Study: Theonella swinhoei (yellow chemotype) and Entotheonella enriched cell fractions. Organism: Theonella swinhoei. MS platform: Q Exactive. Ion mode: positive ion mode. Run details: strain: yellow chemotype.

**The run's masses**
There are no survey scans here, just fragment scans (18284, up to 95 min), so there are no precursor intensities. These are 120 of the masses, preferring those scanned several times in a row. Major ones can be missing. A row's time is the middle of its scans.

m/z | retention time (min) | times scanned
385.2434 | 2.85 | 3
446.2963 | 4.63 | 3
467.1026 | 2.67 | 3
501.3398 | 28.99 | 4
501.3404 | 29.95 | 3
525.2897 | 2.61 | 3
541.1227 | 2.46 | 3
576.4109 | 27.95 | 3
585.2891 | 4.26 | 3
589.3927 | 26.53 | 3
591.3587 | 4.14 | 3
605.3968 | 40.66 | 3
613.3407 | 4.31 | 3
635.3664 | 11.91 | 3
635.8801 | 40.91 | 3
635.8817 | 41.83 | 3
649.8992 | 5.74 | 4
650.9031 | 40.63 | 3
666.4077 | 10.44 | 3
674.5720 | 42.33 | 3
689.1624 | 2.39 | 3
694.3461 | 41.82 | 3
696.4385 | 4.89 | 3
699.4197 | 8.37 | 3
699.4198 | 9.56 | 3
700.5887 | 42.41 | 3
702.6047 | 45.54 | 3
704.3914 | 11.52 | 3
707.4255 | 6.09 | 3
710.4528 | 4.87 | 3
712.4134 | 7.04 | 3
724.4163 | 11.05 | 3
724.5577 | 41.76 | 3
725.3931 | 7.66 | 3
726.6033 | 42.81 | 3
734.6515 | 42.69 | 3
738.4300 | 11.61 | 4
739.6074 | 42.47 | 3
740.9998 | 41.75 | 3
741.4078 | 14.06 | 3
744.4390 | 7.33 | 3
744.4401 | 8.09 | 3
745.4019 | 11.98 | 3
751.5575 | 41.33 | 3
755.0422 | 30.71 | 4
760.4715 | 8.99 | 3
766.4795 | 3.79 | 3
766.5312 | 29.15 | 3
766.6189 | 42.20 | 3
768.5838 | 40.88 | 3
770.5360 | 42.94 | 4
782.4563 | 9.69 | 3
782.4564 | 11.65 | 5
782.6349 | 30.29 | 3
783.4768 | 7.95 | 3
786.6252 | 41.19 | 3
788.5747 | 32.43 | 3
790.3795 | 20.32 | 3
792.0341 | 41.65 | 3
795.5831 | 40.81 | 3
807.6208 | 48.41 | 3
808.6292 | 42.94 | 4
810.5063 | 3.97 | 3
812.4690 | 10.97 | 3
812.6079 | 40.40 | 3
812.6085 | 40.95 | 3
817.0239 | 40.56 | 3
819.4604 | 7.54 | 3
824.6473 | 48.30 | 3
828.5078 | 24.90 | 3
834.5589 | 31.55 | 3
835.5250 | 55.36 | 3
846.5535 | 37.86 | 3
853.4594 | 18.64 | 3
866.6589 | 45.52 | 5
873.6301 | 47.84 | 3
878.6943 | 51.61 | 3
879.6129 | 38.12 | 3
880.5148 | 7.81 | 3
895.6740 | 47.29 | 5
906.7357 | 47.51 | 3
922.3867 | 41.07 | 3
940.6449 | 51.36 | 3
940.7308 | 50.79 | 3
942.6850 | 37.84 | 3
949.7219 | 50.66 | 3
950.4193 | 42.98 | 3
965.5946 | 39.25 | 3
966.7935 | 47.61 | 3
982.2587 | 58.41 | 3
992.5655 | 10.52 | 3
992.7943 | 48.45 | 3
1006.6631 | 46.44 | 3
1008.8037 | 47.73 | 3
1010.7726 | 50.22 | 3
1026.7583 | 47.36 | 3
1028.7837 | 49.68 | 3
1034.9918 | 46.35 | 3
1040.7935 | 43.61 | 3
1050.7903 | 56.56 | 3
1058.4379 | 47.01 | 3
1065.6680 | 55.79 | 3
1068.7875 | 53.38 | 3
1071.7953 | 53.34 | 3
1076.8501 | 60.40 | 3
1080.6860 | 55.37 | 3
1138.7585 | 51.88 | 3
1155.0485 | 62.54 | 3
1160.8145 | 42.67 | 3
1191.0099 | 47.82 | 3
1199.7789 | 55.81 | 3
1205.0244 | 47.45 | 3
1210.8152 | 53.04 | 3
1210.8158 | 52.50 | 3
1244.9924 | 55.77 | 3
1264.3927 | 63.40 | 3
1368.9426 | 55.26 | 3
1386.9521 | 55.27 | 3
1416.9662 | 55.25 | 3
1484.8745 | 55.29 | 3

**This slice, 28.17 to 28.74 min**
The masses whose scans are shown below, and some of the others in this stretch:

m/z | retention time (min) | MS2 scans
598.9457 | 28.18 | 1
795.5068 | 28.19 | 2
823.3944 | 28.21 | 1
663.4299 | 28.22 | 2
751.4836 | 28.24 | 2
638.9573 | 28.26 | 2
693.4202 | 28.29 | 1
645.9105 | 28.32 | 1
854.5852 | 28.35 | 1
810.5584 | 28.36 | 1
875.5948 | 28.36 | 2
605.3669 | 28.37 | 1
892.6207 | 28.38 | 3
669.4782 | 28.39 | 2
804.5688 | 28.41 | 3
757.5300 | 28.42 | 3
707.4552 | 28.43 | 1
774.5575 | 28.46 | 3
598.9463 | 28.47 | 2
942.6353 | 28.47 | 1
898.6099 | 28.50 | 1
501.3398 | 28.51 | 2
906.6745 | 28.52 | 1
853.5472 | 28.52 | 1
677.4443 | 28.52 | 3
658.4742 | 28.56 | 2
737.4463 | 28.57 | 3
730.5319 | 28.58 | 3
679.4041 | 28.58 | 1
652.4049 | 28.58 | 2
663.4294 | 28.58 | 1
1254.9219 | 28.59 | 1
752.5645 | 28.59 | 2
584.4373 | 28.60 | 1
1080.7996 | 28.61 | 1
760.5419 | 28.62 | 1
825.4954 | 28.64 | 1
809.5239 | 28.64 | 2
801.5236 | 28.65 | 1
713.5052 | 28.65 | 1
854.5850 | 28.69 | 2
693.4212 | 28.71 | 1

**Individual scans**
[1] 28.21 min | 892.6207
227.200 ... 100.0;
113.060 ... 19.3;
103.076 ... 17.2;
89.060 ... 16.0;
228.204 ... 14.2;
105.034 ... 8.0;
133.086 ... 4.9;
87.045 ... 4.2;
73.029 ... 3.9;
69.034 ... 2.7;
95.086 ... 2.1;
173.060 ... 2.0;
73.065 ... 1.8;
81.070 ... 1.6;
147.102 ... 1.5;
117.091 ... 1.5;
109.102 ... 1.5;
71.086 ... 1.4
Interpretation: [M+NH4]+ of C43H86O17; a weak lead is CCCCCCCCCCCC(=O)OCCOCCOCCOCCOCCOCCOCCOCCOCCOCCOCCOCCOCCOCCOCCOC or something close to it.
Peak assignments: m/z 227.200 C14H27O2+; m/z 113.060 C6H9O2+; m/z 105.034 C7H5O+; m/z 103.076 C5H11O2+; m/z 89.060 C4H9O2+; m/z 87.045 C4H7O2+

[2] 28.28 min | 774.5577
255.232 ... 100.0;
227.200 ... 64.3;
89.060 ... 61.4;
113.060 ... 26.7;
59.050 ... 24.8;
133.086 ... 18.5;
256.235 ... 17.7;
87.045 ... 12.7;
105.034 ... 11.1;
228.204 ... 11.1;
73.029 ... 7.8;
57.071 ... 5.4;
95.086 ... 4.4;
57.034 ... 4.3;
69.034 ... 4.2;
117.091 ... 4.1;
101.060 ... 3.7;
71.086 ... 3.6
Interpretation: Likely formula C38H76O14 ([M+NH4]+, ion C38H80NO14+).
Chance of each structure for C38H76O14 [M+NH4]+: CCCCCCCCCCCCCC(=O)OCCOCCOCCOCCOCCOCCOCCOCCOCCOCCOCCOCCO: 0.46; none of these: 0.54
Peak assignments: m/z 255.232 C16H31O2+; m/z 227.200 C14H27O2+; m/z 117.091 C6H13O2+; m/z 113.060 C6H9O2+; m/z 105.034 C7H5O+; m/z 95.086 C7H11+; m/z 89.060 C4H9O2+; m/z 87.045 C4H7O2+; m/z 73.029 C3H5O2+; m/z 69.034 C4H5O+; m/z 59.050 C3H7O+; m/z 57.071 C4H9+; m/z 57.034 C3H5O+

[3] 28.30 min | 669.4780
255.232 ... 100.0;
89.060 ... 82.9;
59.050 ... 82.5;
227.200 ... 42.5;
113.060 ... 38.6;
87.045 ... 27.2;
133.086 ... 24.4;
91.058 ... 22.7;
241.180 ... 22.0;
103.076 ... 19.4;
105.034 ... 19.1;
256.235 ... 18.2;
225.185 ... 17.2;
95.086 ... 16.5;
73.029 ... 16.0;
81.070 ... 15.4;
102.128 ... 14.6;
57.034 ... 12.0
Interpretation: Fragments with one fitting formula: 102.128 C6H16N+, 89.060 C4H9O2+, 87.045 C4H7O2+, 81.070 C6H9+, 73.029 C3H5O2+, 59.050 C3H7O+, 57.034 C3H5O+.

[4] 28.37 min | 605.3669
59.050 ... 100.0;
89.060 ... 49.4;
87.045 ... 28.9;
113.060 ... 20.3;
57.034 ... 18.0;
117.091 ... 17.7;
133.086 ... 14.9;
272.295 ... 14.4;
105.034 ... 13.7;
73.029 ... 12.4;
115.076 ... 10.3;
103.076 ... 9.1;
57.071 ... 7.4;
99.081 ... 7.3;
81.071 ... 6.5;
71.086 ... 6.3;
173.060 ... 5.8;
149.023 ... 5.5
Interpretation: [M+K]+ of C29H58O10; a weak lead is CCCCCCCCCCCC(=O)OCCOCCOCCOCCOCCOCCOCCOCCOC or something close to it. Another ion of the same compound would help confirm this.
Peak assignments: m/z 117.091 C6H13O2+; m/z 115.076 C6H11O2+; m/z 113.060 C6H9O2+; m/z 105.034 C7H5O+; m/z 103.076 C5H11O2+; m/z 99.081 C6H11O+; m/z 89.060 C4H9O2+; m/z 87.045 C4H7O2+; m/z 81.071 C6H9+; m/z 73.029 C3H5O2+; m/z 71.086 C5H11+; m/z 59.050 C3H7O+; m/z 57.071 C4H9+; m/z 57.034 C3H5O+

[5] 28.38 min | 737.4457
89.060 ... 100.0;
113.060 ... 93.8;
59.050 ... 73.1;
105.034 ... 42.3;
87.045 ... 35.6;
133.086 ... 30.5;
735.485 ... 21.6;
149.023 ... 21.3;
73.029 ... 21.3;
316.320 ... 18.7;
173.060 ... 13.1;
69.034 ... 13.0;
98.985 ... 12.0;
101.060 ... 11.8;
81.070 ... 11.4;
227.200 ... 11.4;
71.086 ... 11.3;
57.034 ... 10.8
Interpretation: Likely formula C35H70O13 ([M+K]+, ion C35H70KO13+). Another ion of the same compound would help confirm this.
Peak assignments: m/z 227.200 C14H27O2+; m/z 113.060 C6H9O2+; m/z 105.034 C7H5O+; m/z 101.060 C5H9O2+; m/z 98.985 C2H4KO2+; m/z 89.060 C4H9O2+; m/z 87.045 C4H7O2+; m/z 81.070 C6H9+; m/z 73.029 C3H5O2+; m/z 71.086 C5H11+; m/z 69.034 C4H5O+; m/z 59.050 C3H7O+; m/z 57.034 C3H5O+

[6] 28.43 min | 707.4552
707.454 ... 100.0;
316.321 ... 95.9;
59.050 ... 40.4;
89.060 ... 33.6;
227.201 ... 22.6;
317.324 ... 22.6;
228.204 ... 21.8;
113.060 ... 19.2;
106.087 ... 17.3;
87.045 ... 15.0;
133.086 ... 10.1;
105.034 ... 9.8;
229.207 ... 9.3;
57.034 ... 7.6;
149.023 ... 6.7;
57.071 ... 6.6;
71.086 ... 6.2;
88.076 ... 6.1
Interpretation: Tentative composition C34H68NaO13+. Another ion of the same compound would help confirm this.

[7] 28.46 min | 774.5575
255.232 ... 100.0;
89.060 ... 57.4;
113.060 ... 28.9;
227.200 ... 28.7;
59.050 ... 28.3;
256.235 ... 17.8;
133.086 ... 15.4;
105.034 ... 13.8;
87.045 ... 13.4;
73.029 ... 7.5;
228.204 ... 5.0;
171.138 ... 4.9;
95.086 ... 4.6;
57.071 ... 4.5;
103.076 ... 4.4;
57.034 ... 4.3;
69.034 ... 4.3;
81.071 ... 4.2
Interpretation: Likely formula C38H76O14 ([M+NH4]+, ion C38H80NO14+).
Chance of each structure for C38H76O14 [M+NH4]+: CCCCCCCCCCCCCC(=O)OCCOCCOCCOCCOCCOCCOCCOCCOCCOCCOCCOCCO: 0.46; none of these: 0.54
Peak assignments: m/z 255.232 C16H31O2+; m/z 227.200 C14H27O2+; m/z 171.138 C10H19O2+; m/z 113.060 C6H9O2+; m/z 105.034 C7H5O+; m/z 103.076 C5H11O2+; m/z 95.086 C7H11+; m/z 89.060 C4H9O2+; m/z 87.045 C4H7O2+; m/z 81.071 C6H9+; m/z 73.029 C3H5O2+; m/z 69.034 C4H5O+; m/z 59.050 C3H7O+; m/z 57.071 C4H9+; m/z 57.034 C3H5O+

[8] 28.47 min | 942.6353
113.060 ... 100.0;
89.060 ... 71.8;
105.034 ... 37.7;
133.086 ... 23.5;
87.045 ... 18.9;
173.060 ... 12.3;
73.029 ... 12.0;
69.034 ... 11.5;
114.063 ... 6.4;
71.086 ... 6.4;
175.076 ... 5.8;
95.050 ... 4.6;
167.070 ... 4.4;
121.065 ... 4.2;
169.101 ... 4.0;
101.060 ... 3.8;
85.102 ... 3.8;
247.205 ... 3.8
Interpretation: Fragments with one fitting formula: 89.060 C4H9O2+, 87.045 C4H7O2+, 73.029 C3H5O2+, 71.086 C5H11+.

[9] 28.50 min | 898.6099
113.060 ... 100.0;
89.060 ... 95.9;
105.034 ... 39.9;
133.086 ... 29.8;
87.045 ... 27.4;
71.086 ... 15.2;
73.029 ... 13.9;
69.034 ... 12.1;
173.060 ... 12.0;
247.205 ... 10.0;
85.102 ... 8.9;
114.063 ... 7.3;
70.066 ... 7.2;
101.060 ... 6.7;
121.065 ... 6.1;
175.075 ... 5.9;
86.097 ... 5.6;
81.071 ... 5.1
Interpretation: Fragments with one fitting formula: 89.060 C4H9O2+, 87.045 C4H7O2+, 86.097 C5H12N+, 85.102 C6H13+, 81.071 C6H9+, 73.029 C3H5O2+, 71.086 C5H11+, 70.066 C4H8N+.

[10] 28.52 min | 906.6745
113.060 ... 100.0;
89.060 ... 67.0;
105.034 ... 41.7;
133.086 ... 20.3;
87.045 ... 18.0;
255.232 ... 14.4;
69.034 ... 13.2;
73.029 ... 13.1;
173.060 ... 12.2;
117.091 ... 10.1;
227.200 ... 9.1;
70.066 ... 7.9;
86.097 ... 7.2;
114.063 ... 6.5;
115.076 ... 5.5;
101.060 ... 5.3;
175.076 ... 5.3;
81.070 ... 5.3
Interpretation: Fragments with one fitting formula: 89.060 C4H9O2+, 87.045 C4H7O2+, 86.097 C5H12N+, 73.029 C3H5O2+, 70.066 C4H8N+.

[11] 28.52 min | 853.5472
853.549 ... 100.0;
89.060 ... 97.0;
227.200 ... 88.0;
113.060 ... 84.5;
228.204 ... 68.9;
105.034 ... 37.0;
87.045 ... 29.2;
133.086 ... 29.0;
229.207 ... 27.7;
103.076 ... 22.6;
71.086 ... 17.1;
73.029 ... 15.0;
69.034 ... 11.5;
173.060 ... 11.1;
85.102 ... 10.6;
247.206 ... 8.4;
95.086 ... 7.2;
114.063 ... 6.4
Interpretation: Fragments with one fitting formula: 89.060 C4H9O2+, 87.045 C4H7O2+, 85.102 C6H13+, 73.029 C3H5O2+, 71.086 C5H11+.

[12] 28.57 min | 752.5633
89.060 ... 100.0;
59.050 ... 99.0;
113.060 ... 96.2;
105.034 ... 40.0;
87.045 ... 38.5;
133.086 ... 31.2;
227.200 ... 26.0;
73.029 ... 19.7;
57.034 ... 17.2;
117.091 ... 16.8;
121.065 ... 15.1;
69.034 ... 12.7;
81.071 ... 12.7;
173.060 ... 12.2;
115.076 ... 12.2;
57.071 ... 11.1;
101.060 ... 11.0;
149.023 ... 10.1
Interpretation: Fragments with one fitting formula: 89.060 C4H9O2+, 87.045 C4H7O2+, 81.071 C6H9+, 73.029 C3H5O2+, 59.050 C3H7O+, 57.071 C4H9+, 57.034 C3H5O+.

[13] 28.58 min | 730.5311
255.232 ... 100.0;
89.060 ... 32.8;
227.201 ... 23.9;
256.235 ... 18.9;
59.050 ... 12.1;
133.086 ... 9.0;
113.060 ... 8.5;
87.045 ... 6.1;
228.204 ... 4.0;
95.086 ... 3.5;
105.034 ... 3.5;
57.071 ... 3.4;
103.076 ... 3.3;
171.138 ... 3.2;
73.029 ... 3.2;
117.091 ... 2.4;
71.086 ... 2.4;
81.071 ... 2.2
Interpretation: [M+NH4]+ of C36H72O13; a weak lead is CCCCCCCCCCCCCC(=O)OCCOCCOCCOCCOCCOCCOCCOCCOCCOCCOCCO or something close to it. Class: Fatty Acyls.
Chance of each structure for C36H72O13 [M+NH4]+: CCCCCCCCCCCCCC(=O)OCCOCCOCCOCCOCCOCCOCCOCCOCCOCCOCCO: 0.41; none of these: 0.59
Peak assignments: m/z 255.232 C16H31O2+; m/z 227.201 C14H27O2+; m/z 113.060 C6H9O2+; m/z 89.060 C4H9O2+; m/z 87.045 C4H7O2+; m/z 59.050 C3H7O+

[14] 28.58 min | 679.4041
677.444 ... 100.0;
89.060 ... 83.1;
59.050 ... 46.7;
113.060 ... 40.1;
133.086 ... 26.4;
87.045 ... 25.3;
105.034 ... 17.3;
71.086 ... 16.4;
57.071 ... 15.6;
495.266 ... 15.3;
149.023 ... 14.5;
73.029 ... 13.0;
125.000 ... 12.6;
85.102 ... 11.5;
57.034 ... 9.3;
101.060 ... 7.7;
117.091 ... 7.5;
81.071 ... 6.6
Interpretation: Composition C32H64KO12+; not identified further. Class: Fatty Acyls. Another ion of the same compound would help confirm this.
Peak assignments: m/z 125.000 C4H6KO2+; m/z 117.091 C6H13O2+; m/z 113.060 C6H9O2+; m/z 105.034 C7H5O+; m/z 101.060 C5H9O2+; m/z 89.060 C4H9O2+; m/z 87.045 C4H7O2+; m/z 85.102 C6H13+; m/z 81.071 C6H9+; m/z 73.029 C3H5O2+; m/z 71.086 C5H11+; m/z 59.050 C3H7O+; m/z 57.071 C4H9+; m/z 57.034 C3H5O+

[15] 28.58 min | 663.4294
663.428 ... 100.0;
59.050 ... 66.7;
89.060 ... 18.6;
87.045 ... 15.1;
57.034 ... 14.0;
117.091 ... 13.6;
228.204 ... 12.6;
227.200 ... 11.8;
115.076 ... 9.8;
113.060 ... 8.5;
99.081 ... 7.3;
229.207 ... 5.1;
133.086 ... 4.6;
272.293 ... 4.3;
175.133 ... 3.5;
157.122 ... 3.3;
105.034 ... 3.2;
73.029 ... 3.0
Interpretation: [M+Na]+ of C32H64O12; a weak lead is CCCCCCCCCCCC(=O)OCCOCCOCCOCCOCCOCCOCCOCCOCCOCCO or something close to it. Class: Fatty Acyls. Another ion of the same compound would help confirm this.
Peak assignments: m/z 663.428 precursor; m/z 227.200 C14H27O2+; m/z 175.133 C9H19O3+; m/z 157.122 C9H17O2+; m/z 117.091 C6H13O2+; m/z 115.076 C6H11O2+; m/z 113.060 C6H9O2+; m/z 105.034 C7H5O+; m/z 99.081 C6H11O+; m/z 89.060 C4H9O2+; m/z 87.045 C4H7O2+; m/z 73.029 C3H5O2+; m/z 59.050 C3H7O+; m/z 57.034 C3H5O+

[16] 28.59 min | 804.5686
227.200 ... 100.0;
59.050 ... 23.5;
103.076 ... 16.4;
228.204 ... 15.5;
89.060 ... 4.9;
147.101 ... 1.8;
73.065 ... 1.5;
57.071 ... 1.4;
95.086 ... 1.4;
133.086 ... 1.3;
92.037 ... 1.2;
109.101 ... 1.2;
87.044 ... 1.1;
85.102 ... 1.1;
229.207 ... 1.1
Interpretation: [M+NH4]+ of C39H78O15; a weak lead is CCCCCCCCCCCC(=O)OCCOCCOCCOCCOCCOCCOCCOCCOCCOCCOCCOCCOCCOC or something close to it.
Peak assignments: m/z 227.200 C14H27O2+; m/z 103.076 C5H11O2+; m/z 89.060 C4H9O2+; m/z 59.050 C3H7O+

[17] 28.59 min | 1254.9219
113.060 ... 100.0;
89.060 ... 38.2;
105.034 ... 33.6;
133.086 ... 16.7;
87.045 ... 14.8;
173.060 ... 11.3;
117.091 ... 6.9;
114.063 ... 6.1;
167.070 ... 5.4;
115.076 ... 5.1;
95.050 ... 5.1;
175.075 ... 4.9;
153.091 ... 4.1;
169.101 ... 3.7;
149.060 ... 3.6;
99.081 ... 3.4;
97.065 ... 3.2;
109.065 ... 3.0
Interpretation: Fragments with one fitting formula: 89.060 C4H9O2+, 87.045 C4H7O2+.

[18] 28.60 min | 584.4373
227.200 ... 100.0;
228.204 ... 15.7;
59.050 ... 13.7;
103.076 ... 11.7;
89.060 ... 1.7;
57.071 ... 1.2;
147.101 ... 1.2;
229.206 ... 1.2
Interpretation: [M+NH4]+ of C29H58O10; probably CCCCCCCCCCCC(=O)OCCOCCOCCOCCOCCOCCOCCOCCOC or a near isomer.
Peak assignments: m/z 227.200 C14H27O2+; m/z 103.076 C5H11O2+; m/z 59.050 C3H7O+

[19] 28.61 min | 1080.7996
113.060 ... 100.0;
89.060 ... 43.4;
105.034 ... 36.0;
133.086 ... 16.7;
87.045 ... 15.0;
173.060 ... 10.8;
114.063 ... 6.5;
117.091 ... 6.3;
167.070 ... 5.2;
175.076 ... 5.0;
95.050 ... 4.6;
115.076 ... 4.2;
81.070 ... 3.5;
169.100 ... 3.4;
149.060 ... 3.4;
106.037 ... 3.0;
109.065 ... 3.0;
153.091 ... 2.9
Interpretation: Fragments with one fitting formula: 89.060 C4H9O2+, 87.045 C4H7O2+.

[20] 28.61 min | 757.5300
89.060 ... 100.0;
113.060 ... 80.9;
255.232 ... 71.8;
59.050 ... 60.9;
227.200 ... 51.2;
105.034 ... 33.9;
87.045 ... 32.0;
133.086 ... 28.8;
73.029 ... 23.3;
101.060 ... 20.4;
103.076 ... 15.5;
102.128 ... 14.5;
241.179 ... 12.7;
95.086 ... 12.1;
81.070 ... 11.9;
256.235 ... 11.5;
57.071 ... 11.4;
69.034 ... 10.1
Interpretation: Tentative composition C38H77O14+. Another ion of the same compound would help confirm this.
Peak assignments: m/z 255.232 C16H31O2+; m/z 241.179 C14H25O3+; m/z 227.200 C14H27O2+; m/z 113.060 C6H9O2+; m/z 105.034 C7H5O+; m/z 103.076 C5H11O2+; m/z 101.060 C5H9O2+; m/z 95.086 C7H11+; m/z 89.060 C4H9O2+; m/z 87.045 C4H7O2+; m/z 81.070 C6H9+; m/z 73.029 C3H5O2+; m/z 69.034 C4H5O+; m/z 59.050 C3H7O+; m/z 57.071 C4H9+

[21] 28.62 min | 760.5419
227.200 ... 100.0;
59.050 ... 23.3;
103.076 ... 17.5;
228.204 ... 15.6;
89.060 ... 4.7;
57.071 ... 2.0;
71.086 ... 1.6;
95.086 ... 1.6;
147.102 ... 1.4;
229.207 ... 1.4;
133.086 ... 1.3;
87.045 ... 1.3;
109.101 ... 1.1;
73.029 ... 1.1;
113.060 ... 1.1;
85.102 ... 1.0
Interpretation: [M+NH4]+ of C37H74O14; a weak lead is CCCCCCCCCCCC(=O)OCCOCCOCCOCCOCCOCCOCCOCCOCCOCCOCCOCCOC or something close to it. Class: Fatty Acyls.
Peak assignments: m/z 227.200 C14H27O2+; m/z 103.076 C5H11O2+; m/z 89.060 C4H9O2+; m/z 59.050 C3H7O+

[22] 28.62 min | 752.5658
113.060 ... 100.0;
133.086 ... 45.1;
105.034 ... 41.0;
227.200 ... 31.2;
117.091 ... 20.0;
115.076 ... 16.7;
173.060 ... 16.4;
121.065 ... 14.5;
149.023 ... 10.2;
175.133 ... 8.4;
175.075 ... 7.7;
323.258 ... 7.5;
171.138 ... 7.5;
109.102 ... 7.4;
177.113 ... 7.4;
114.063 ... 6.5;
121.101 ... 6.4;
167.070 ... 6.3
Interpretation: Formula candidates: C43H78NO9+ 0.20.

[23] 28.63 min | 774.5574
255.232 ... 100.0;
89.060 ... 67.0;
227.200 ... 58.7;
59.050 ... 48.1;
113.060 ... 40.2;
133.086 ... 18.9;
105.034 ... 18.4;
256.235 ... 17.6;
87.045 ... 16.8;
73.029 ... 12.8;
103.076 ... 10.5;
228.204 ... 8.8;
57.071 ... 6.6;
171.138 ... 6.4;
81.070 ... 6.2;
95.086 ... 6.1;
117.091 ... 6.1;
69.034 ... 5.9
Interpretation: Likely formula C38H76O14 ([M+NH4]+, ion C38H80NO14+).
Chance of each structure for C38H76O14 [M+NH4]+: CCCCCCCCCCCCCC(=O)OCCOCCOCCOCCOCCOCCOCCOCCOCCOCCOCCOCCO: 0.46; none of these: 0.54
Peak assignments: m/z 255.232 C16H31O2+; m/z 227.200 C14H27O2+; m/z 171.138 C10H19O2+; m/z 117.091 C6H13O2+; m/z 113.060 C6H9O2+; m/z 105.034 C7H5O+; m/z 103.076 C5H11O2+; m/z 95.086 C7H11+; m/z 89.060 C4H9O2+; m/z 87.045 C4H7O2+; m/z 81.070 C6H9+; m/z 73.029 C3H5O2+; m/z 69.034 C4H5O+; m/z 59.050 C3H7O+; m/z 57.071 C4H9+

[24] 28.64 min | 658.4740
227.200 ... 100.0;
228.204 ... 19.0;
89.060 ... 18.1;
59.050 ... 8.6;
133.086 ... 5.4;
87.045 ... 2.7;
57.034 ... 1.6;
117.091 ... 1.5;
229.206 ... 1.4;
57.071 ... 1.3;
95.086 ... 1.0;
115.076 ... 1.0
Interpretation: [M+NH4]+ of C32H64O12; a weak lead is CCCCCCCCCCCC(=O)OCCOCCOCCOCCOCCOCCOCCOCCOCCOCCO or something close to it. Class: Fatty Acyls.
Chance of each structure for C32H64O12 [M+NH4]+: CCCCCCCCCCCC(=O)OCCOCCOCCOCCOCCOCCOCCOCCOCCOCCO: 0.40; none of these: 0.60
Peak assignments: m/z 227.200 C14H27O2+; m/z 89.060 C4H9O2+; m/z 59.050 C3H7O+

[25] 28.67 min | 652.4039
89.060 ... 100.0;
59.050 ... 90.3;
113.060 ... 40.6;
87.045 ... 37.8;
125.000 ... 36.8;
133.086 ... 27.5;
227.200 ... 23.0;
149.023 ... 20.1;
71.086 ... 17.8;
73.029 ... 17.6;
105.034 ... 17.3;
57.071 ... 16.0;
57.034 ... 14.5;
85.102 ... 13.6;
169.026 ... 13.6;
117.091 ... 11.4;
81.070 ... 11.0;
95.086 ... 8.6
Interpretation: Tentative composition C30H63KNO11+. Another ion of the same compound would help confirm this.
Peak assignments: m/z 227.200 C14H27O2+; m/z 169.026 C6H10KO3+; m/z 125.000 C4H6KO2+; m/z 117.091 C6H13O2+; m/z 113.060 C6H9O2+; m/z 105.034 C7H5O+; m/z 95.086 C7H11+; m/z 89.060 C4H9O2+; m/z 87.045 C4H7O2+; m/z 85.102 C6H13+; m/z 81.070 C6H9+; m/z 73.029 C3H5O2+; m/z 71.086 C5H11+; m/z 59.050 C3H7O+; m/z 57.071 C4H9+; m/z 57.034 C3H5O+

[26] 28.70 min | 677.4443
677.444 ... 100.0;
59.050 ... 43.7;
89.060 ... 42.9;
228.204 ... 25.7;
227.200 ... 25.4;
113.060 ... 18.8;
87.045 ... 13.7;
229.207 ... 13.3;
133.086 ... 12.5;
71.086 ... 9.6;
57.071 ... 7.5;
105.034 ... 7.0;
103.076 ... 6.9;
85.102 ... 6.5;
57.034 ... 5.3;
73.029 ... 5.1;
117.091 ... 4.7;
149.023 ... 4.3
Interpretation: Tentative composition C33H66NaO12+.
Chance of each structure for C33H66O12 [M+Na]+: CCCCCCCCCCCC(=O)OCCOCCOCCOCCOCCOCCOCCOCCOCCOCCOC: 0.37; none of these: 0.63
Peak assignments: m/z 677.444 precursor; m/z 227.200 C14H27O2+; m/z 117.091 C6H13O2+; m/z 113.060 C6H9O2+; m/z 105.034 C7H5O+; m/z 103.076 C5H11O2+; m/z 89.060 C4H9O2+; m/z 87.045 C4H7O2+; m/z 85.102 C6H13+; m/z 73.029 C3H5O2+; m/z 71.086 C5H11+; m/z 59.050 C3H7O+; m/z 57.071 C4H9+; m/z 57.034 C3H5O+

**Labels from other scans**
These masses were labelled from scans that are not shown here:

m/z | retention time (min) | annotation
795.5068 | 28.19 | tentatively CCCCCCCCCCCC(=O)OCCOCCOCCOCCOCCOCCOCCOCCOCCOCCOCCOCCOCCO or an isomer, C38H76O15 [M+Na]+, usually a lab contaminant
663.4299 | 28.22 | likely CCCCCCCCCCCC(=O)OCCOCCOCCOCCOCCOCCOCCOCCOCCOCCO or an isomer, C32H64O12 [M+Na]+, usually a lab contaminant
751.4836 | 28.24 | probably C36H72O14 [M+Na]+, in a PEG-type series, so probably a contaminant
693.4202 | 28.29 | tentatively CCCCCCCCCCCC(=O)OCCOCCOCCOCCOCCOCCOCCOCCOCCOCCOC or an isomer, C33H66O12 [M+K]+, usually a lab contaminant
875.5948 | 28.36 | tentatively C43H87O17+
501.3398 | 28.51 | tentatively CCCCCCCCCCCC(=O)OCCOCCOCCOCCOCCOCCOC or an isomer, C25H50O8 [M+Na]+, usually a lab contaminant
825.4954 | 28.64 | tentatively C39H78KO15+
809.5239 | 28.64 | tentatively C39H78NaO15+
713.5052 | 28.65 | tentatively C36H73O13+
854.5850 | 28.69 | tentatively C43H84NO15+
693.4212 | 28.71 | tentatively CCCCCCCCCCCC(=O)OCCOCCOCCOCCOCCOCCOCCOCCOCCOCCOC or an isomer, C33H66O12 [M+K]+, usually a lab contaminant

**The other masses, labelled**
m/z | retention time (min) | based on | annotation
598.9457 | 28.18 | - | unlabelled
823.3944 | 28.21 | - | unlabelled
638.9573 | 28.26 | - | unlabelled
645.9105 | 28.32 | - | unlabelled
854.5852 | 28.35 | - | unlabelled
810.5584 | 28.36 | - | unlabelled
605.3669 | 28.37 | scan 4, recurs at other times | tentatively CCCCCCCCCCCC(=O)OCCOCCOCCOCCOCCOCCOCCOCCOC or an isomer, C29H58O10 [M+K]+, usually a lab contaminant (perhaps background, or a peak's tail)
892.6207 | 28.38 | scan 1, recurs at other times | tentatively CCCCCCCCCCCC(=O)OCCOCCOCCOCCOCCOCCOCCOCCOCCOCCOCCOCCOCCOCCOCCOC or an isomer, C43H86O17 [M+NH4]+, usually a lab contaminant (perhaps background, or a peak's tail)
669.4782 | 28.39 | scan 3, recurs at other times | unlabelled (perhaps background, or a peak's tail)
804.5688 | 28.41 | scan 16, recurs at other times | tentatively CCCCCCCCCCCC(=O)OCCOCCOCCOCCOCCOCCOCCOCCOCCOCCOCCOCCOCCOC or an isomer, C39H78O15 [M+NH4]+, usually a lab contaminant (perhaps background, or a peak's tail)
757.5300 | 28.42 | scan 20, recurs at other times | tentatively C38H77O14+ (perhaps background, or a peak's tail)
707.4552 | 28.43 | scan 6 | tentatively C34H68NaO13+
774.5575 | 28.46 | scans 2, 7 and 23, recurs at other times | probably C38H76O14 [M+NH4]+ (perhaps background, or a peak's tail)
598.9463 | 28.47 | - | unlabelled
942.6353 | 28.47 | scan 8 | unlabelled
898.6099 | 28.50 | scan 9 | unlabelled
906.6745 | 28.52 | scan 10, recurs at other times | unlabelled (perhaps background, or a peak's tail)
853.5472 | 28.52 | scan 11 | unlabelled
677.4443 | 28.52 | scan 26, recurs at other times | tentatively C33H66NaO12+ (perhaps background, or a peak's tail)
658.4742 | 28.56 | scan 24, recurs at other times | tentatively CCCCCCCCCCCC(=O)OCCOCCOCCOCCOCCOCCOCCOCCOCCOCCO or an isomer, C32H64O12 [M+NH4]+, usually a lab contaminant (perhaps background, or a peak's tail)
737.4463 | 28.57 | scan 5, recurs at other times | probably C35H70O13 [M+K]+ (perhaps background, or a peak's tail)
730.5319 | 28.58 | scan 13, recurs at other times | tentatively CCCCCCCCCCCCCC(=O)OCCOCCOCCOCCOCCOCCOCCOCCOCCOCCOCCO or an isomer, C36H72O13 [M+NH4]+, usually a lab contaminant (perhaps background, or a peak's tail)
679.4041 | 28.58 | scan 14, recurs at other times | probably C32H64KO12+ (perhaps background, or a peak's tail)
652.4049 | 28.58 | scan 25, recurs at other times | tentatively C30H63KNO11+ (perhaps background, or a peak's tail)
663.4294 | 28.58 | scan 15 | tentatively CCCCCCCCCCCC(=O)OCCOCCOCCOCCOCCOCCOCCOCCOCCOCCO or an isomer, C32H64O12 [M+Na]+, usually a lab contaminant
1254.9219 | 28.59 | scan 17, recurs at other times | unlabelled (perhaps background, or a peak's tail)
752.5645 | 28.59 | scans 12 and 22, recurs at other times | unlabelled (perhaps background, or a peak's tail)
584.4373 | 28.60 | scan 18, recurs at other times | likely CCCCCCCCCCCC(=O)OCCOCCOCCOCCOCCOCCOCCOCCOC or an isomer, C29H58O10 [M+NH4]+, usually a lab contaminant (perhaps background, or a peak's tail)
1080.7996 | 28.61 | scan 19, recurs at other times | unlabelled (perhaps background, or a peak's tail)
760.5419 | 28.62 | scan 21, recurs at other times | tentatively CCCCCCCCCCCC(=O)OCCOCCOCCOCCOCCOCCOCCOCCOCCOCCOCCOCCOC or an isomer, C37H74O14 [M+NH4]+, usually a lab contaminant (perhaps background, or a peak's tail)
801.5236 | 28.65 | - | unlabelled